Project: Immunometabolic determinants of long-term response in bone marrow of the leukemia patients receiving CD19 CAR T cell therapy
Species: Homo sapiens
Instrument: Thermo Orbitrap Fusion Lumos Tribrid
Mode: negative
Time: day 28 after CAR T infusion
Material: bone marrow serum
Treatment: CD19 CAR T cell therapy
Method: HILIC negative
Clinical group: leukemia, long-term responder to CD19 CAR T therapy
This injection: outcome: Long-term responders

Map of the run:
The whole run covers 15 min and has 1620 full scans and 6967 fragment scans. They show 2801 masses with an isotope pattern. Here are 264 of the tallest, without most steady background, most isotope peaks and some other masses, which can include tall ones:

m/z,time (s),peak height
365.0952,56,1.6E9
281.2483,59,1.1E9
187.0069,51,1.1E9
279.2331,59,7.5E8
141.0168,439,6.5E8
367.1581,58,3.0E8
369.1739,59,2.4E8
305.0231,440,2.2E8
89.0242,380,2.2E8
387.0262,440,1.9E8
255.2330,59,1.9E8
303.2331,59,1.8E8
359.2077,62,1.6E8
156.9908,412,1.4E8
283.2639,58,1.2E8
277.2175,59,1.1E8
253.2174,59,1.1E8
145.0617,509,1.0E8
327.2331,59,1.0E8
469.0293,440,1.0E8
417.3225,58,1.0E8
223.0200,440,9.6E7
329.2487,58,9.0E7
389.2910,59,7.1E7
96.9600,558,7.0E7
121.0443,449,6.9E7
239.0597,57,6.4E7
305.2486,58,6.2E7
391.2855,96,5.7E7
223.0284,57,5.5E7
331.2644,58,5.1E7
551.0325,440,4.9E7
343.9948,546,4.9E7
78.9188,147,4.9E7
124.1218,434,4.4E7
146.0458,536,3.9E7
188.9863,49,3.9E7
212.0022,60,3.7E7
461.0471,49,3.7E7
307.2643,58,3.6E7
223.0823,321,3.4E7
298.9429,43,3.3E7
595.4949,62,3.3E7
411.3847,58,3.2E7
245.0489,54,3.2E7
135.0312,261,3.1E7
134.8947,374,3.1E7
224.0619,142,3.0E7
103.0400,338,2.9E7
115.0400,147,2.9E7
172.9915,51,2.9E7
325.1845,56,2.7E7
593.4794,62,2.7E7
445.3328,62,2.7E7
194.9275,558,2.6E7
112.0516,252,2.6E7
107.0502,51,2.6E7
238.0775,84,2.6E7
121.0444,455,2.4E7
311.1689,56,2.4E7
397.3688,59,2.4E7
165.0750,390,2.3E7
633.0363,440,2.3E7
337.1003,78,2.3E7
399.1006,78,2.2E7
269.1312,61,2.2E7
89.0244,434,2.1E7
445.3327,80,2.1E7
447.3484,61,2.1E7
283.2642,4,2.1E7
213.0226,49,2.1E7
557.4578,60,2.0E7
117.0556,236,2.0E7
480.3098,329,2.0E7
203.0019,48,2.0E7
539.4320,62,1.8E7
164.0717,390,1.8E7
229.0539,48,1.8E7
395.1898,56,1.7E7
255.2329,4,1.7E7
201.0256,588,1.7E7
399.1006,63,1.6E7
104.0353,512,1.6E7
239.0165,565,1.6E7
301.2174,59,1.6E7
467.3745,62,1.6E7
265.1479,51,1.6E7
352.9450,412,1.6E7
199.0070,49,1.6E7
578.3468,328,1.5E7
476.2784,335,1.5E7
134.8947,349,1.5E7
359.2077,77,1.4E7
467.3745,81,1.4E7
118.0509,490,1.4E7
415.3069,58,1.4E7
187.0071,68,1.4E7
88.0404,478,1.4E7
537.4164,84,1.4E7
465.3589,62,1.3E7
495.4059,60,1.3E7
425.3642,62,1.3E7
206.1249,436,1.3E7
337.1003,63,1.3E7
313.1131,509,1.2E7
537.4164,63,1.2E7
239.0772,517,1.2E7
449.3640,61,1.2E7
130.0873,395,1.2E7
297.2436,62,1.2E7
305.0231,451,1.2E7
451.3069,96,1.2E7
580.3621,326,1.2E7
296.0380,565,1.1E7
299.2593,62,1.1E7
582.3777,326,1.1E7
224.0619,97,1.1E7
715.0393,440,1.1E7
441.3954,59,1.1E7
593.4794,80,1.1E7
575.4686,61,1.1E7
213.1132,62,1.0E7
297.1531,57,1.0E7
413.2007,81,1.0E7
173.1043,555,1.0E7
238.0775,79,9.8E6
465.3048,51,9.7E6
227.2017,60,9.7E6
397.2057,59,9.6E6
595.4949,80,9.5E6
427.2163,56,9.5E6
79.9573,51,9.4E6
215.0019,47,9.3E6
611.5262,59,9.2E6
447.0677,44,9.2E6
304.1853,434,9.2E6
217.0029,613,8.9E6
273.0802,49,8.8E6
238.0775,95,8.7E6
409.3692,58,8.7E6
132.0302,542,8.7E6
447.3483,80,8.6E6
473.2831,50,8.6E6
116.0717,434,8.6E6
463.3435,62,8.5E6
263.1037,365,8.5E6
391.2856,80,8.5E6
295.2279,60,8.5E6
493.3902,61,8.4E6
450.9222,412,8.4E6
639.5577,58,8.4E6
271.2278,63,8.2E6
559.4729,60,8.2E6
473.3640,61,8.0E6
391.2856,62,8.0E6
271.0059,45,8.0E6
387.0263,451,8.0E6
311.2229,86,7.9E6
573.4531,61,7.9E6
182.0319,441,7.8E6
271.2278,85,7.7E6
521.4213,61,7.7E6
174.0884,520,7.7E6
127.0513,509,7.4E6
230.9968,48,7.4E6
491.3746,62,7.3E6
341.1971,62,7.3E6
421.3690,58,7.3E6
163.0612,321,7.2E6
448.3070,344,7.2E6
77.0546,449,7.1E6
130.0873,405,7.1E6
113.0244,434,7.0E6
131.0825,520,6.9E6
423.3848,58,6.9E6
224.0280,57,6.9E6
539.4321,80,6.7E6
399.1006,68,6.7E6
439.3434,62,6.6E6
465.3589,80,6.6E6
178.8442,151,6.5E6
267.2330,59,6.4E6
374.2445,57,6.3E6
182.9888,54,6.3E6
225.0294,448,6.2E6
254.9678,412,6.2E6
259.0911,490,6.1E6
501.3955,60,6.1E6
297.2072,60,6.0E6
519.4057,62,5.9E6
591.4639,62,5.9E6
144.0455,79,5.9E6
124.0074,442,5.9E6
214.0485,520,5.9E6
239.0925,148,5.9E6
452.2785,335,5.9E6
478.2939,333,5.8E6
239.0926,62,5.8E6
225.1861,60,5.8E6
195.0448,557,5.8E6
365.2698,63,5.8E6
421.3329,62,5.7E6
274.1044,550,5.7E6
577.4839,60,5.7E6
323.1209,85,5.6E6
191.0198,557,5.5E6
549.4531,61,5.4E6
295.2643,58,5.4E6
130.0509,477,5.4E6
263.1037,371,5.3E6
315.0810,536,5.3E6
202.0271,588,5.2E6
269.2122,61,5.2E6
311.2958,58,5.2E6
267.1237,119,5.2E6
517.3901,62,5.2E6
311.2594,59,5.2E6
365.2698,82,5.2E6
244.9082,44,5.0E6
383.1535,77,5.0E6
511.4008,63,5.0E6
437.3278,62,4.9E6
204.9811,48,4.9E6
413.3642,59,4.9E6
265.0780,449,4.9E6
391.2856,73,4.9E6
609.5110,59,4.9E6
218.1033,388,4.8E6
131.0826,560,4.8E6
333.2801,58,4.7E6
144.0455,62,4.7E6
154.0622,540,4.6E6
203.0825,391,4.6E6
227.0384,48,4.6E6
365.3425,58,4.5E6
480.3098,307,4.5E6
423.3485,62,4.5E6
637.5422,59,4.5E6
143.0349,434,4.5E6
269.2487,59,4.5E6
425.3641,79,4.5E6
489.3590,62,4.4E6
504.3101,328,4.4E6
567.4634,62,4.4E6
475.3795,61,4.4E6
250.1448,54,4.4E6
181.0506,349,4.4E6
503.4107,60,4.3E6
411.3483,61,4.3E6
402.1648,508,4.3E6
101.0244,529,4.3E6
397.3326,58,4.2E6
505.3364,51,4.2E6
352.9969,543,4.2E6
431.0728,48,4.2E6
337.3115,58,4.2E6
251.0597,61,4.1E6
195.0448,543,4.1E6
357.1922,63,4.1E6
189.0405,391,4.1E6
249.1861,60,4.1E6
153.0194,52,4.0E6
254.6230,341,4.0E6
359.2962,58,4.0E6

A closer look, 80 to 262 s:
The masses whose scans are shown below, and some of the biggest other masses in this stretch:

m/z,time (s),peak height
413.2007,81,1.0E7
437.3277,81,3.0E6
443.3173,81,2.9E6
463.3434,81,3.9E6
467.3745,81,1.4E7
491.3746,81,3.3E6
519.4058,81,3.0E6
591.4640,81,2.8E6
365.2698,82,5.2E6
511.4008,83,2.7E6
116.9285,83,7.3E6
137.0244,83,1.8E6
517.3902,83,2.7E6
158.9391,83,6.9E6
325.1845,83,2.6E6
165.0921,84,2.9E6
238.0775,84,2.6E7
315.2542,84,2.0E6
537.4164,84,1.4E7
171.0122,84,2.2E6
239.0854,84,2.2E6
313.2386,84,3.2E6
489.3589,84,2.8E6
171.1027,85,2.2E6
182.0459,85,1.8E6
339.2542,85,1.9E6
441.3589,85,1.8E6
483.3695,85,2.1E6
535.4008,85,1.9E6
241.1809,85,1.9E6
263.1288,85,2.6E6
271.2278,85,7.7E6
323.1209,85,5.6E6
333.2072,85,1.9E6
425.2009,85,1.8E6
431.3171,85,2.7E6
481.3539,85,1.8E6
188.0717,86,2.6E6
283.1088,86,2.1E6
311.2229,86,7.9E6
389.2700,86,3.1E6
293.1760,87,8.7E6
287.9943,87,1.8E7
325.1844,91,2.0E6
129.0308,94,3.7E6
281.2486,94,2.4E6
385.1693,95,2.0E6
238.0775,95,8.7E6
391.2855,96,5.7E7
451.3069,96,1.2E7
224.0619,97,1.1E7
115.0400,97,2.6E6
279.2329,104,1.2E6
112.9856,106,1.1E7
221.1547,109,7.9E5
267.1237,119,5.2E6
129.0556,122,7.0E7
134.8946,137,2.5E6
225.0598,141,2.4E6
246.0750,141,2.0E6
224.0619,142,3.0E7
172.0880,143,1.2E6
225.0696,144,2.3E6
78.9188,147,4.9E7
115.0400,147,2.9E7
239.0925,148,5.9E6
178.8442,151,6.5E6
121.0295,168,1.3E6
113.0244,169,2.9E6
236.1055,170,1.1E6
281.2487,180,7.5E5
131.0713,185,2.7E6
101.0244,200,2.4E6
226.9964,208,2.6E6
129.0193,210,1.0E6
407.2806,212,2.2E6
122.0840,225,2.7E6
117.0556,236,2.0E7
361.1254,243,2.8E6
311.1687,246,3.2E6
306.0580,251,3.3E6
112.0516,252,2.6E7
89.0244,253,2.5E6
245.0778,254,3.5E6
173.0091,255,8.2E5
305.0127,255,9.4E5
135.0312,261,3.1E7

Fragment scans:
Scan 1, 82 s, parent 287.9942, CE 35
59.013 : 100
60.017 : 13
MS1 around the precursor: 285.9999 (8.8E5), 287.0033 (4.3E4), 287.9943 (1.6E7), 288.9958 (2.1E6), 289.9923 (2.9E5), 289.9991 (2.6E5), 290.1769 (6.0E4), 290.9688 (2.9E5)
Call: Low-mass fragments fit 59.013 C2H3O2-. Tentative formulas, best first: C8H8N3O5P2- 0.29. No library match.

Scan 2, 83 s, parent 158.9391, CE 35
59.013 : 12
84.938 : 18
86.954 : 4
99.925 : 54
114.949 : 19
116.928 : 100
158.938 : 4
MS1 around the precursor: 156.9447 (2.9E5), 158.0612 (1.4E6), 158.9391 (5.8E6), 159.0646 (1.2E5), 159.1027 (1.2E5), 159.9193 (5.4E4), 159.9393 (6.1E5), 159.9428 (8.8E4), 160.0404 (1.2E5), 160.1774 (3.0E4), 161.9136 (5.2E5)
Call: Likely inorganic or metal-containing ion. (p = 0.80)

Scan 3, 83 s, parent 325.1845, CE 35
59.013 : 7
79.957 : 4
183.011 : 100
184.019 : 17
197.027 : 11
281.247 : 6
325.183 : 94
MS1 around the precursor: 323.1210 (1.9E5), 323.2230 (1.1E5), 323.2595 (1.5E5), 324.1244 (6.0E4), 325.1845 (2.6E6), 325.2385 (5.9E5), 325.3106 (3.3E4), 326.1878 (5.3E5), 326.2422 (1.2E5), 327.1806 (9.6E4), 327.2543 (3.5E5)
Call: [M-H]- of C18H30O3S; a weak lead is 4-dodecan-6-ylbenzenesulfonic acid, CCCCCCC(CCCCC)c1ccc(S(=O)(=O)O)cc1 or something close to it. (p = 0.52). Likely class: Benzene and substituted derivatives.
Annotated peaks:
- 325.183 C18H29O3S- precursor
- 197.027 C9H9O3S-
- 184.019 C8H8O3S-•
- 183.011 C8H7O3S-
- 59.013 C2H3O2-

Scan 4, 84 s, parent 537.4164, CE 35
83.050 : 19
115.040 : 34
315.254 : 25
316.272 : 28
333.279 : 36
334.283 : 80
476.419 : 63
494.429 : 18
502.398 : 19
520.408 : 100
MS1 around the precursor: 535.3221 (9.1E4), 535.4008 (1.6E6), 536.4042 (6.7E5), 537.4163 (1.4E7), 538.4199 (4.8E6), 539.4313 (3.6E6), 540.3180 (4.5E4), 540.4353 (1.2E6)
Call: Composition C32H57O6-; not identified further. A better scan would help confirm this. Much of the strong signal is not assigned to this ion.

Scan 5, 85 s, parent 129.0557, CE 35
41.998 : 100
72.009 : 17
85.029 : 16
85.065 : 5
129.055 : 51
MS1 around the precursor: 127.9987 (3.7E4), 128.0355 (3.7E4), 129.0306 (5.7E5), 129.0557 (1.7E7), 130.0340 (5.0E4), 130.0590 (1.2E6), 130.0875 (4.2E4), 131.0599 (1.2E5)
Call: Composition C6H9O3-; not identified further. Much of the strong signal is not assigned to this ion.

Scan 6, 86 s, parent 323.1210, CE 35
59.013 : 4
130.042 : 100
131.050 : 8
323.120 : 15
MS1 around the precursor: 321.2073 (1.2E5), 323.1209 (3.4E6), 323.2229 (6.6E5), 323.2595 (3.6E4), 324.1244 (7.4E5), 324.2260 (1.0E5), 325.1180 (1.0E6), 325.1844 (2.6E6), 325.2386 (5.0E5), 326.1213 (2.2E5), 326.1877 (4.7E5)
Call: Tentative formulas, best first: C20H20O2P- 0.51. If right, neutral C20H21O2P, [M-H]-. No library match.

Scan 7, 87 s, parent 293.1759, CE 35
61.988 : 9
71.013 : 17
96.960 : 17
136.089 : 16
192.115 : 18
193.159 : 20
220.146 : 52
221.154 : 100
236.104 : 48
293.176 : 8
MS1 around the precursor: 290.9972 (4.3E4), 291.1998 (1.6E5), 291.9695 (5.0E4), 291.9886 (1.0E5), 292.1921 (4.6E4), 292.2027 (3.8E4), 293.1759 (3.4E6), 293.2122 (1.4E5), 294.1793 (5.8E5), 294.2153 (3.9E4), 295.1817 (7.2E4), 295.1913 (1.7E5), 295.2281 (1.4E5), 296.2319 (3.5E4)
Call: Likely CC(C)(C)C1=CC(O)(CCC(=O)O)C=C(C(C)(C)C)C1=O or a close isomer (C17H26O4, [M-H]-). (p = 0.83). Likely class: Prenol lipids.
Candidates for C17H26O4 [M-H]-, with the chance of each:
- CC(C)(C)C1=CC(O)(CCC(=O)O)C=C(C(C)(C)C)C1=O (48%)
- not listed (52%)
Annotated peaks:
- 293.176 C17H25O4- precursor
- 236.104 C13H16O4-•
- 221.154 C14H21O2- (C3H4O2 lost)
- 220.146 C14H20O2-•
- 193.159 C13H21O-
- 192.115 C12H16O2-•
- 136.089 C9H12O-•
- 71.013 C3H3O2-

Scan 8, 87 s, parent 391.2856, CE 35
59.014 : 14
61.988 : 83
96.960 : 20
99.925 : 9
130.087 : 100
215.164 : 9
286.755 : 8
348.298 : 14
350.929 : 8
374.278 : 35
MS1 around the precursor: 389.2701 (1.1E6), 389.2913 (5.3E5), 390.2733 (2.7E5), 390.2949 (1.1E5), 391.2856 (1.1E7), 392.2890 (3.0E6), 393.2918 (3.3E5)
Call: Composition C24H39O4-; not identified further. A better scan would help confirm this. Much of the strong signal is not assigned to this ion.

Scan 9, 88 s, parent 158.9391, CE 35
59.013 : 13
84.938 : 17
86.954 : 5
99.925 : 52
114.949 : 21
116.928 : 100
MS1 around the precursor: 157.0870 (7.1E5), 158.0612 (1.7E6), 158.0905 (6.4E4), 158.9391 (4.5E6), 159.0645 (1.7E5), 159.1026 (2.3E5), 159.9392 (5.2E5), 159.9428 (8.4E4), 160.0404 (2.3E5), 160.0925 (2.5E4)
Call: Likely inorganic or metal-containing ion. (p = 0.80)

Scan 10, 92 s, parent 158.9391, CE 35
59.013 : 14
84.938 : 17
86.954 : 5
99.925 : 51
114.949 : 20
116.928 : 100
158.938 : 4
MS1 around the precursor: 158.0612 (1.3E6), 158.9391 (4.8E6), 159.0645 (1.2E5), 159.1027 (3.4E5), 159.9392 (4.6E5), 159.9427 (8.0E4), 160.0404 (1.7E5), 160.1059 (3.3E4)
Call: Likely inorganic or metal-containing ion. (p = 0.80)

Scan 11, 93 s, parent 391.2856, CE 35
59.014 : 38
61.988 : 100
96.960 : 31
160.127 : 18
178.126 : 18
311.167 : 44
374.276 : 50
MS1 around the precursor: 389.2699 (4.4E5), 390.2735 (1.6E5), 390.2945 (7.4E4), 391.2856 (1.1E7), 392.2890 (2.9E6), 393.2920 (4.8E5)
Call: Composition C24H39O4-; not identified further. A better scan would help confirm this. Much of the strong signal is not assigned to this ion.

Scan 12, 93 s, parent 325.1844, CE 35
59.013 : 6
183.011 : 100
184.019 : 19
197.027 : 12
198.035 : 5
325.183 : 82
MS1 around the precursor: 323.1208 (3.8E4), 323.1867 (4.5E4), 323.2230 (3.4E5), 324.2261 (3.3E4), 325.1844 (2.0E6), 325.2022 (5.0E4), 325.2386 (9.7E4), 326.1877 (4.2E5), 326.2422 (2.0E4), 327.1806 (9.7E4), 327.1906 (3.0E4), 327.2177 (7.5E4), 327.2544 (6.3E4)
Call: [M-H]- of C18H30O3S; a weak lead is 4-dodecan-6-ylbenzenesulfonic acid, CCCCCCC(CCCCC)c1ccc(S(=O)(=O)O)cc1 or something close to it. (p = 0.52). Likely class: Benzene and substituted derivatives.
Annotated peaks:
- 325.183 C18H29O3S- precursor
- 197.027 C9H9O3S-
- 184.019 C8H8O3S-•
- 183.011 C8H7O3S-
- 59.013 C2H3O2-

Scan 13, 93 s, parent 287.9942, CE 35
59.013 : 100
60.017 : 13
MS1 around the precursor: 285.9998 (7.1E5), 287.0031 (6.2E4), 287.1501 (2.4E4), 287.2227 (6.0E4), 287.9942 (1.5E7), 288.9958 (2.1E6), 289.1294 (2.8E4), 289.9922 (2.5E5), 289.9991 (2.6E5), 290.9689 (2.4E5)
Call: Low-mass fragments fit 59.013 C2H3O2-. Tentative formulas, best first: C8H8N3O5P2- 0.17. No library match.

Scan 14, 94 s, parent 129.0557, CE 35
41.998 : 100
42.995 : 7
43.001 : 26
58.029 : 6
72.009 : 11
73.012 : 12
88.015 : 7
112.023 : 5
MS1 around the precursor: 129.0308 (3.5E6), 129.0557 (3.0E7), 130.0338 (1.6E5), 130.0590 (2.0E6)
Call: Tentative composition C6H9O3-. Much of the strong signal is not assigned to this ion.

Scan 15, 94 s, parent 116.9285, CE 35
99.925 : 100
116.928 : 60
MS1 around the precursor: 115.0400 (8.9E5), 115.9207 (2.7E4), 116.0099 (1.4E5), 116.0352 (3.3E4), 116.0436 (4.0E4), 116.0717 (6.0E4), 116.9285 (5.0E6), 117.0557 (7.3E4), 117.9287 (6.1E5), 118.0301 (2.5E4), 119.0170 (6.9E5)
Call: Likely inorganic or metal-containing ion. A better scan would help confirm this. (p = 0.78)

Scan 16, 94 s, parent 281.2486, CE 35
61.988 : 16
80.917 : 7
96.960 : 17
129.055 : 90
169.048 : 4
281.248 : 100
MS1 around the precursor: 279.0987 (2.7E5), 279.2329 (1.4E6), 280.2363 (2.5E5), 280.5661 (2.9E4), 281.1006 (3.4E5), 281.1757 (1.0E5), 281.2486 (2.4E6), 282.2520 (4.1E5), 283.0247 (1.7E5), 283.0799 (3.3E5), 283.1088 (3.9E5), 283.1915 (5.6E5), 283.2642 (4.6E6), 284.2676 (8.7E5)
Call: Tentative composition C18H33O2-. A better scan would help confirm this. Much of the strong signal is not assigned to this ion.

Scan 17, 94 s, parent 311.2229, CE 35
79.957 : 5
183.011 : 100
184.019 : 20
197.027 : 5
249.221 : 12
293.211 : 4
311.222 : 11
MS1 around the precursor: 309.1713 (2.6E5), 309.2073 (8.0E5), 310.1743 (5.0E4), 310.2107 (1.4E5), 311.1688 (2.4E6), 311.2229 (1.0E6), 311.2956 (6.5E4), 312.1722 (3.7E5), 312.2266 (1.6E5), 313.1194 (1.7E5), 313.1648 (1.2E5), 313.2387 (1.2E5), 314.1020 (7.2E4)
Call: Composition C18H31O4-; not identified further. Much of the strong signal is not assigned to this ion. The spectrum may be mixed.

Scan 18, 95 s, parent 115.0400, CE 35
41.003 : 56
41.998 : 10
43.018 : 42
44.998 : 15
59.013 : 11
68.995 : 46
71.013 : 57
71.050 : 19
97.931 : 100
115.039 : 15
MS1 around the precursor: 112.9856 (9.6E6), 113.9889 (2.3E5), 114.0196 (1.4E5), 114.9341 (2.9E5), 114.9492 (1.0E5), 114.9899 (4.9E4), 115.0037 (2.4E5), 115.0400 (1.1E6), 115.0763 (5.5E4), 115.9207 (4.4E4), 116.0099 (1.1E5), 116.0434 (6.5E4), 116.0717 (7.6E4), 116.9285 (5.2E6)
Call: Composition C5H7O3-; not identified further. (p = 0.98).
Annotated peaks:
- 115.039 C5H7O3- precursor
- 71.050 C4H7O- (CO2 lost)
- 71.013 C3H3O2- (C2H4O lost)
- 59.013 C2H3O2- (C3H4O lost)
- 44.998 CHO2- (C4H6O lost)
- 43.018 C2H3O- (C3H4O2 lost)
- 41.003 C2HO- (C3H6O2 lost)

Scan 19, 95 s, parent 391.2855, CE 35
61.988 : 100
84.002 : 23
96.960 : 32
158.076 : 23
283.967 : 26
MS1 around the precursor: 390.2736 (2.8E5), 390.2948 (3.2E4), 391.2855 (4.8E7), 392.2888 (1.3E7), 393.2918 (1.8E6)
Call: Tentative composition C24H39O4-. Much of the strong signal is not assigned to this ion.

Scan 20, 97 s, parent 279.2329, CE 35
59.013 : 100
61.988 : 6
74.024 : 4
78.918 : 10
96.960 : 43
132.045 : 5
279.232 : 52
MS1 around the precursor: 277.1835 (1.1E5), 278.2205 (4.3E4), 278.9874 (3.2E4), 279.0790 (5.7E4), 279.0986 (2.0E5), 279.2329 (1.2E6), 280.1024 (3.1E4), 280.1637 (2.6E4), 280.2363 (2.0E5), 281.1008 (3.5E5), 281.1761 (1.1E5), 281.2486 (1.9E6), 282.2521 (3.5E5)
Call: C18H31O2-; most likely C18H32O2 as [M-H]-. No structure assigned. (p = 0.77).
Annotated peaks:
- 279.232 C18H31O2- precursor
- 59.013 C2H3O2-

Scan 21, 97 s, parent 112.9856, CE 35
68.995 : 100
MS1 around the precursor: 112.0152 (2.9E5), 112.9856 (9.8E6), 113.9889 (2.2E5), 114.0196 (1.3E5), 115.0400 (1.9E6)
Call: [M-H]- of C2HF3O2; a weak lead is Trifluoroacetic acid, O=C(O)C(F)(F)F or something close to it. (p = 0.52). Likely class: Carboxylic acids and derivatives.
Candidates for C2HF3O2 [M-H]-, with the chance of each:
- Trifluoroacetic acid, O=C(O)C(F)(F)F (49%)
- not listed (51%)
Annotated peaks:
- 68.995 CF3- (CO2 lost)

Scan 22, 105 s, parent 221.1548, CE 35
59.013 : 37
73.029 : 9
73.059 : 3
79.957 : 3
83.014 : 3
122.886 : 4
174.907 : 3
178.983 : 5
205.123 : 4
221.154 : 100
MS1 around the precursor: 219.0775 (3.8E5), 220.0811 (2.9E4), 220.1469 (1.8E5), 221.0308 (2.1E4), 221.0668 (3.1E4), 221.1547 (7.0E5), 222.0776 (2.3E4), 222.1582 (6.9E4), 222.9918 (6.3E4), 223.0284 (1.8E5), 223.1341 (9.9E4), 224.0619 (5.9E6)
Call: C14H21O2-; most likely C14H22O2 as [M-H]-. No structure assigned. A better scan would help confirm this. (p = 0.80).
Candidates for C14H22O2 [M-H]-, with the chance of each:
- Rishitin, C=C(C)C1CCC2=C(C1)C(C)C(O)C(O)C2 (11%)
- not listed (89%)
Annotated peaks:
- 221.154 C14H21O2- precursor
- 205.123 C13H17O2- (CH4 lost)
- 83.014 C4H3O2-
- 73.029 C3H5O2-
- 59.013 C2H3O2-

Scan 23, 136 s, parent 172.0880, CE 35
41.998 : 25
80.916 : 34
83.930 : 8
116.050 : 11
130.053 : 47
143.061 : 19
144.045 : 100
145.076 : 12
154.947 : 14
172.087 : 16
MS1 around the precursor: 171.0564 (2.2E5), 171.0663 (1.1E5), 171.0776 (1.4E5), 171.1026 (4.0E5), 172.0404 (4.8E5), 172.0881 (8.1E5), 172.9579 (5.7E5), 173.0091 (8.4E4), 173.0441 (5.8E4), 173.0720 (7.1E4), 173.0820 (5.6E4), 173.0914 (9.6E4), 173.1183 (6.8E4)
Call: Tentative composition C10H10N3-. Much of the strong signal is not assigned to this ion.

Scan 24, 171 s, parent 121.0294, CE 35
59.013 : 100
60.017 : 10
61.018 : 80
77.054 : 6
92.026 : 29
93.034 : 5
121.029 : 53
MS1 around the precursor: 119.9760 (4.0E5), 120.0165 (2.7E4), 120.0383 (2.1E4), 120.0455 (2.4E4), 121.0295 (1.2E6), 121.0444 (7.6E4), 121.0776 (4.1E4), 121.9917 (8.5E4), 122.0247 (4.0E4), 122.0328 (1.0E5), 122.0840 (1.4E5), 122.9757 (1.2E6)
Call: C7H5O2-; most likely C7H6O2 as [M-H]-. No structure assigned.

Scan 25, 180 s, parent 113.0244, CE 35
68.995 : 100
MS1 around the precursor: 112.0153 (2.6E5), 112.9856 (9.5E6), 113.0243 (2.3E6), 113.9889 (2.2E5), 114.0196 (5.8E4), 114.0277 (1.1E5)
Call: C5H5O3-; most likely C5H6O3 as [M-H]-. No structure assigned. Much of the strong signal is not assigned to this ion. The spectrum may be mixed.

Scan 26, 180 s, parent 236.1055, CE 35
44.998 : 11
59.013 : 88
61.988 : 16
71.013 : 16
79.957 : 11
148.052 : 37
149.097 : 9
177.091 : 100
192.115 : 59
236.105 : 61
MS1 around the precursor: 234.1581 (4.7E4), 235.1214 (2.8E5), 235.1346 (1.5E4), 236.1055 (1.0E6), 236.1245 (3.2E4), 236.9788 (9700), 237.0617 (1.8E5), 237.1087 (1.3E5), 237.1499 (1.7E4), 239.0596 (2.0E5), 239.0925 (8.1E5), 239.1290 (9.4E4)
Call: Precursor loses CO2 to 192.115. Low-mass fragments fit 71.013 C3H3O2-, 59.013 C2H3O2-. Tentative formulas, best first: C9H19NO4P- 0.11. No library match.

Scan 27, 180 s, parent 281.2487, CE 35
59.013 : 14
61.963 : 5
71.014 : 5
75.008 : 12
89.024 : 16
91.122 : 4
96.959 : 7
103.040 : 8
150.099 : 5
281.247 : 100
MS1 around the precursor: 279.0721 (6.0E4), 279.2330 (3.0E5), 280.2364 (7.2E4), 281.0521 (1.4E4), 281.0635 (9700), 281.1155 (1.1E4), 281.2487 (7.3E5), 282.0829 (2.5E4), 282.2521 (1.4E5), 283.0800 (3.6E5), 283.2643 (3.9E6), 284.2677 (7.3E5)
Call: Composition C18H33O2-; not identified further.

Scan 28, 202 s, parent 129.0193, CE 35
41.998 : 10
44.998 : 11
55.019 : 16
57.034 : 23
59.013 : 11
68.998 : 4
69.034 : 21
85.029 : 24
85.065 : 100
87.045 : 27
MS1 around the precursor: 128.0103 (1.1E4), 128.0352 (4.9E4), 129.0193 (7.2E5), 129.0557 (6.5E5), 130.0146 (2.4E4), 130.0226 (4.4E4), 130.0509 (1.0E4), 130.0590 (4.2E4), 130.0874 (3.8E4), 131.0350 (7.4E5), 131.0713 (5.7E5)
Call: Composition C5H5O4-; not identified further. A better scan would help confirm this. Much of the strong signal is not assigned to this ion.

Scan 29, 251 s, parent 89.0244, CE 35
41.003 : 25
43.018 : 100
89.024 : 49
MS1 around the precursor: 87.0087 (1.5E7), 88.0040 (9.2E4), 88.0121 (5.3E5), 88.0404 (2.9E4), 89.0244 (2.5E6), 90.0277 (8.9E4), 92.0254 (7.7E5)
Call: Composition C3H5O3-; not identified further. (p = 1.00).
Annotated peaks:
- 89.024 C3H5O3- precursor
- 43.018 C2H3O- (CH2O2 lost)
- 41.003 C2HO- (CH4O2 lost)

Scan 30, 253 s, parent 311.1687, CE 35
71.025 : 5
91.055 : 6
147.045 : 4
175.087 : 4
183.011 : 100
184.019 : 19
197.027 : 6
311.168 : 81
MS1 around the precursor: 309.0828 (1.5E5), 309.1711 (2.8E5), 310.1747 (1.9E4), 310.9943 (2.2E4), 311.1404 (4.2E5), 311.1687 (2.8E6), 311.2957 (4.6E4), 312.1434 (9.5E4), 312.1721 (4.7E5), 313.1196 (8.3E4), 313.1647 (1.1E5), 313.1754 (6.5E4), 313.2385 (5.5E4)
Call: C17H27O3S-; most likely C17H28O3S as [M-H]-. No structure assigned. (p = 1.00). Likely class: Benzene and substituted derivatives.
Candidates for C17H28O3S [M-H]-, with the chance of each:
- 4-undecan-6-ylbenzenesulfonic acid, CCCCCC(CCCCC)c1ccc(S(=O)(=O)O)cc1 (4%)
- 4-undecan-2-ylbenzenesulfonic acid, CCCCCCCCCC(C)c1ccc(S(=O)(=O)O)cc1 (4%)
- 4-undecan-3-ylbenzenesulfonic acid, CCCCCCCCC(CC)c1ccc(S(=O)(=O)O)cc1 (3%)
- C11-LAS, CCCCCCC(CCCC)c1ccc(S(=O)(=O)O)cc1 (3%)
- not listed (86%)
Annotated peaks:
- 311.168 C17H27O3S- precursor
- 197.027 C9H9O3S-
- 184.019 C8H8O3S-•
- 183.011 C8H7O3S-
- 147.045 C9H7O2-
- 91.055 C7H7-

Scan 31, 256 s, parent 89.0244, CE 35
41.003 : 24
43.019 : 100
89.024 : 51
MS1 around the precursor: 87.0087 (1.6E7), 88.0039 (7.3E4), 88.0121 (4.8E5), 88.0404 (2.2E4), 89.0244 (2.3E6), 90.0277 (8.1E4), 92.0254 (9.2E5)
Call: Composition C3H5O3-; not identified further. (p = 1.00).
Annotated peaks:
- 89.024 C3H5O3- precursor
- 43.019 C2H3O- (CH2O2 lost)
- 41.003 C2HO- (CH4O2 lost)

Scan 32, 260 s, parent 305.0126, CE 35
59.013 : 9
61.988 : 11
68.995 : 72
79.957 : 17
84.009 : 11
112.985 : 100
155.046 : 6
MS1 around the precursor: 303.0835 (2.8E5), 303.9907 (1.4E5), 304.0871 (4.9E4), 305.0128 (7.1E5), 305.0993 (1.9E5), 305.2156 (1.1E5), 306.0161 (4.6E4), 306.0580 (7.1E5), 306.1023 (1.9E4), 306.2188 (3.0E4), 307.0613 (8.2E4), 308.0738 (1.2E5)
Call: Composition C8H8F3O9-; not identified further. Another ion of the same compound would help confirm this. (p = 0.93).
Annotated peaks:
- 112.985 C2F3O2-
- 68.995 CF3-
- 59.013 C2H3O2-

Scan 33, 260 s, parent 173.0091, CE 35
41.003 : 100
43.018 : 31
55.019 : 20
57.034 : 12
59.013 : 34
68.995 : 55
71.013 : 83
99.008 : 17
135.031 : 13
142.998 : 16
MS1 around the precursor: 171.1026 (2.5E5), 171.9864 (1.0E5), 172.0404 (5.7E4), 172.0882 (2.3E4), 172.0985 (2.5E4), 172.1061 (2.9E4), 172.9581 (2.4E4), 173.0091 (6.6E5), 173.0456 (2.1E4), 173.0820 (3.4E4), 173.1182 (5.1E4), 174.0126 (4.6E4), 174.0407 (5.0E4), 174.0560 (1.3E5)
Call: C6H5O6-; most likely C6H6O6 as [M-H]-. No structure assigned. (p = 0.97).
Candidates for C6H6O6 [M-H]-, with the chance of each:
- Dehydroascorbic acid, O=C1OC(C(O)CO)C(=O)C1=O (36%)
- not listed (64%)
Annotated peaks:
- 142.998 C5H3O5- (CH2O lost)
- 99.008 C4H3O3- (C2H2O3 lost)
- 71.013 C3H3O2-
- 59.013 C2H3O2-
- 57.034 C3H5O-
- 55.019 C3H3O-
- 43.018 C2H3O-
- 41.003 C2HO-

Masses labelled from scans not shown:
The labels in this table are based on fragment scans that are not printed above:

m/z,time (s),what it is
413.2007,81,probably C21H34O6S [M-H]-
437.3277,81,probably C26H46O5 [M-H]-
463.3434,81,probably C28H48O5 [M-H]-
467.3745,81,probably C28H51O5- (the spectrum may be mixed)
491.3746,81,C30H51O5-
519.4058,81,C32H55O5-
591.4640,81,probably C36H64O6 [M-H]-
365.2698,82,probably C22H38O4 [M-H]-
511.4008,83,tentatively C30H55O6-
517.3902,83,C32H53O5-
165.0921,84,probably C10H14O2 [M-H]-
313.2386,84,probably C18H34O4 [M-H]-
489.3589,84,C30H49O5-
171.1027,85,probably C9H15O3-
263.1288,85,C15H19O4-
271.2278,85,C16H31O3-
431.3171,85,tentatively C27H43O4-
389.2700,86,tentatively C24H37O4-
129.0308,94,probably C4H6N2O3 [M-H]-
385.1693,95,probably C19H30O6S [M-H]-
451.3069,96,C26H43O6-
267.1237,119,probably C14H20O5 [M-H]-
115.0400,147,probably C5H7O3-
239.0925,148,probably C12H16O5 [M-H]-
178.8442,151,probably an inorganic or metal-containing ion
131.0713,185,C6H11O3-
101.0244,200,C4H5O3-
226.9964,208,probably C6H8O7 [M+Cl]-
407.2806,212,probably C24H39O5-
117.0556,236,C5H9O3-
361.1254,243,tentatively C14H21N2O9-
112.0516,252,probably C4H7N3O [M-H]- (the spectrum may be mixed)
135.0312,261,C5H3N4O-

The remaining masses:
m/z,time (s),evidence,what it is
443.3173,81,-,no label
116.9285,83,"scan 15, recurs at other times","probably an inorganic or metal-containing ion (perhaps background, or a peak's tail)"
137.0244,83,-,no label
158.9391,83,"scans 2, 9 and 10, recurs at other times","probably an inorganic or metal-containing ion (perhaps background, or a peak's tail)"
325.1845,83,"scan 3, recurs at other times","tentatively 4-dodecan-6-ylbenzenesulfonic acid or an isomer, C18H30O3S [M-H]-, usually a lab contaminant (perhaps background, or a peak's tail)"
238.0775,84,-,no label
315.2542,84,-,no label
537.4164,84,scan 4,probably C32H57O6- (the spectrum may be mixed)
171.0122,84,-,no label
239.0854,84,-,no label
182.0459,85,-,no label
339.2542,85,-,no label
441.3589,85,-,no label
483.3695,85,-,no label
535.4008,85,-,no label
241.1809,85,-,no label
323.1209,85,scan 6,no label
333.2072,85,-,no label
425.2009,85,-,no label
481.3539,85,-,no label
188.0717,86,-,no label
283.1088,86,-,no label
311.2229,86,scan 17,probably C18H31O4- (the spectrum may be mixed)
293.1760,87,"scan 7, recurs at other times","likely CC(C)(C)C1=CC(O)(CCC(=O)O)C=C(C(C)(C)C)C1=O or an isomer, C17H26O4 [M-H]-, usually a lab contaminant (perhaps background, or a peak's tail)"
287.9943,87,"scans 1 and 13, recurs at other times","no label (perhaps background, or a peak's tail)"
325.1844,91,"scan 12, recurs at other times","tentatively 4-dodecan-6-ylbenzenesulfonic acid or an isomer, C18H30O3S [M-H]-, usually a lab contaminant (perhaps background, or a peak's tail)"
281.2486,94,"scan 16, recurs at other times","tentatively C18H33O2- (the spectrum may be mixed) (perhaps background, or a peak's tail)"
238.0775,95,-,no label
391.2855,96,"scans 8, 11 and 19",probably C24H39O4- (the spectrum may be mixed)
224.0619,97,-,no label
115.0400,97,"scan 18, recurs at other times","C5H7O3- (perhaps background, or a peak's tail)"
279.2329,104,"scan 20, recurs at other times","probably C18H32O2 [M-H]- (perhaps background, or a peak's tail)"
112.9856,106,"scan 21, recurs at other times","tentatively Trifluoroacetic acid or an isomer, C2HF3O2 [M-H]-, usually a lab contaminant (perhaps background, or a peak's tail)"
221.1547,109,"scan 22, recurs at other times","probably C14H22O2 [M-H]- (perhaps background, or a peak's tail)"
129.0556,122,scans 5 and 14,probably C6H9O3- (the spectrum may be mixed)
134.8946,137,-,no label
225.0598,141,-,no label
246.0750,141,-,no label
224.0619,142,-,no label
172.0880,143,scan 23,tentatively C10H10N3- (the spectrum may be mixed)
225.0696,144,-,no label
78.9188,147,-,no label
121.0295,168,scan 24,probably C7H6O2 [M-H]-
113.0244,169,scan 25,probably C5H6O3 [M-H]- (the spectrum may be mixed)
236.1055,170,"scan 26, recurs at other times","no label (perhaps background, or a peak's tail)"
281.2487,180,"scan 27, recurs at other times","probably C18H33O2- (perhaps background, or a peak's tail)"
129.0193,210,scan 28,probably C5H5O4- (the spectrum may be mixed)
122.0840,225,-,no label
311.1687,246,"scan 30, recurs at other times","probably C17H28O3S [M-H]- (perhaps background, or a peak's tail)"
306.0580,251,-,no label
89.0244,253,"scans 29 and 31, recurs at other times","C3H5O3- (perhaps background, or a peak's tail)"
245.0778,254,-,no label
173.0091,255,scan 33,probably C6H6O6 [M-H]-
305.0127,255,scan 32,probably C8H8F3O9-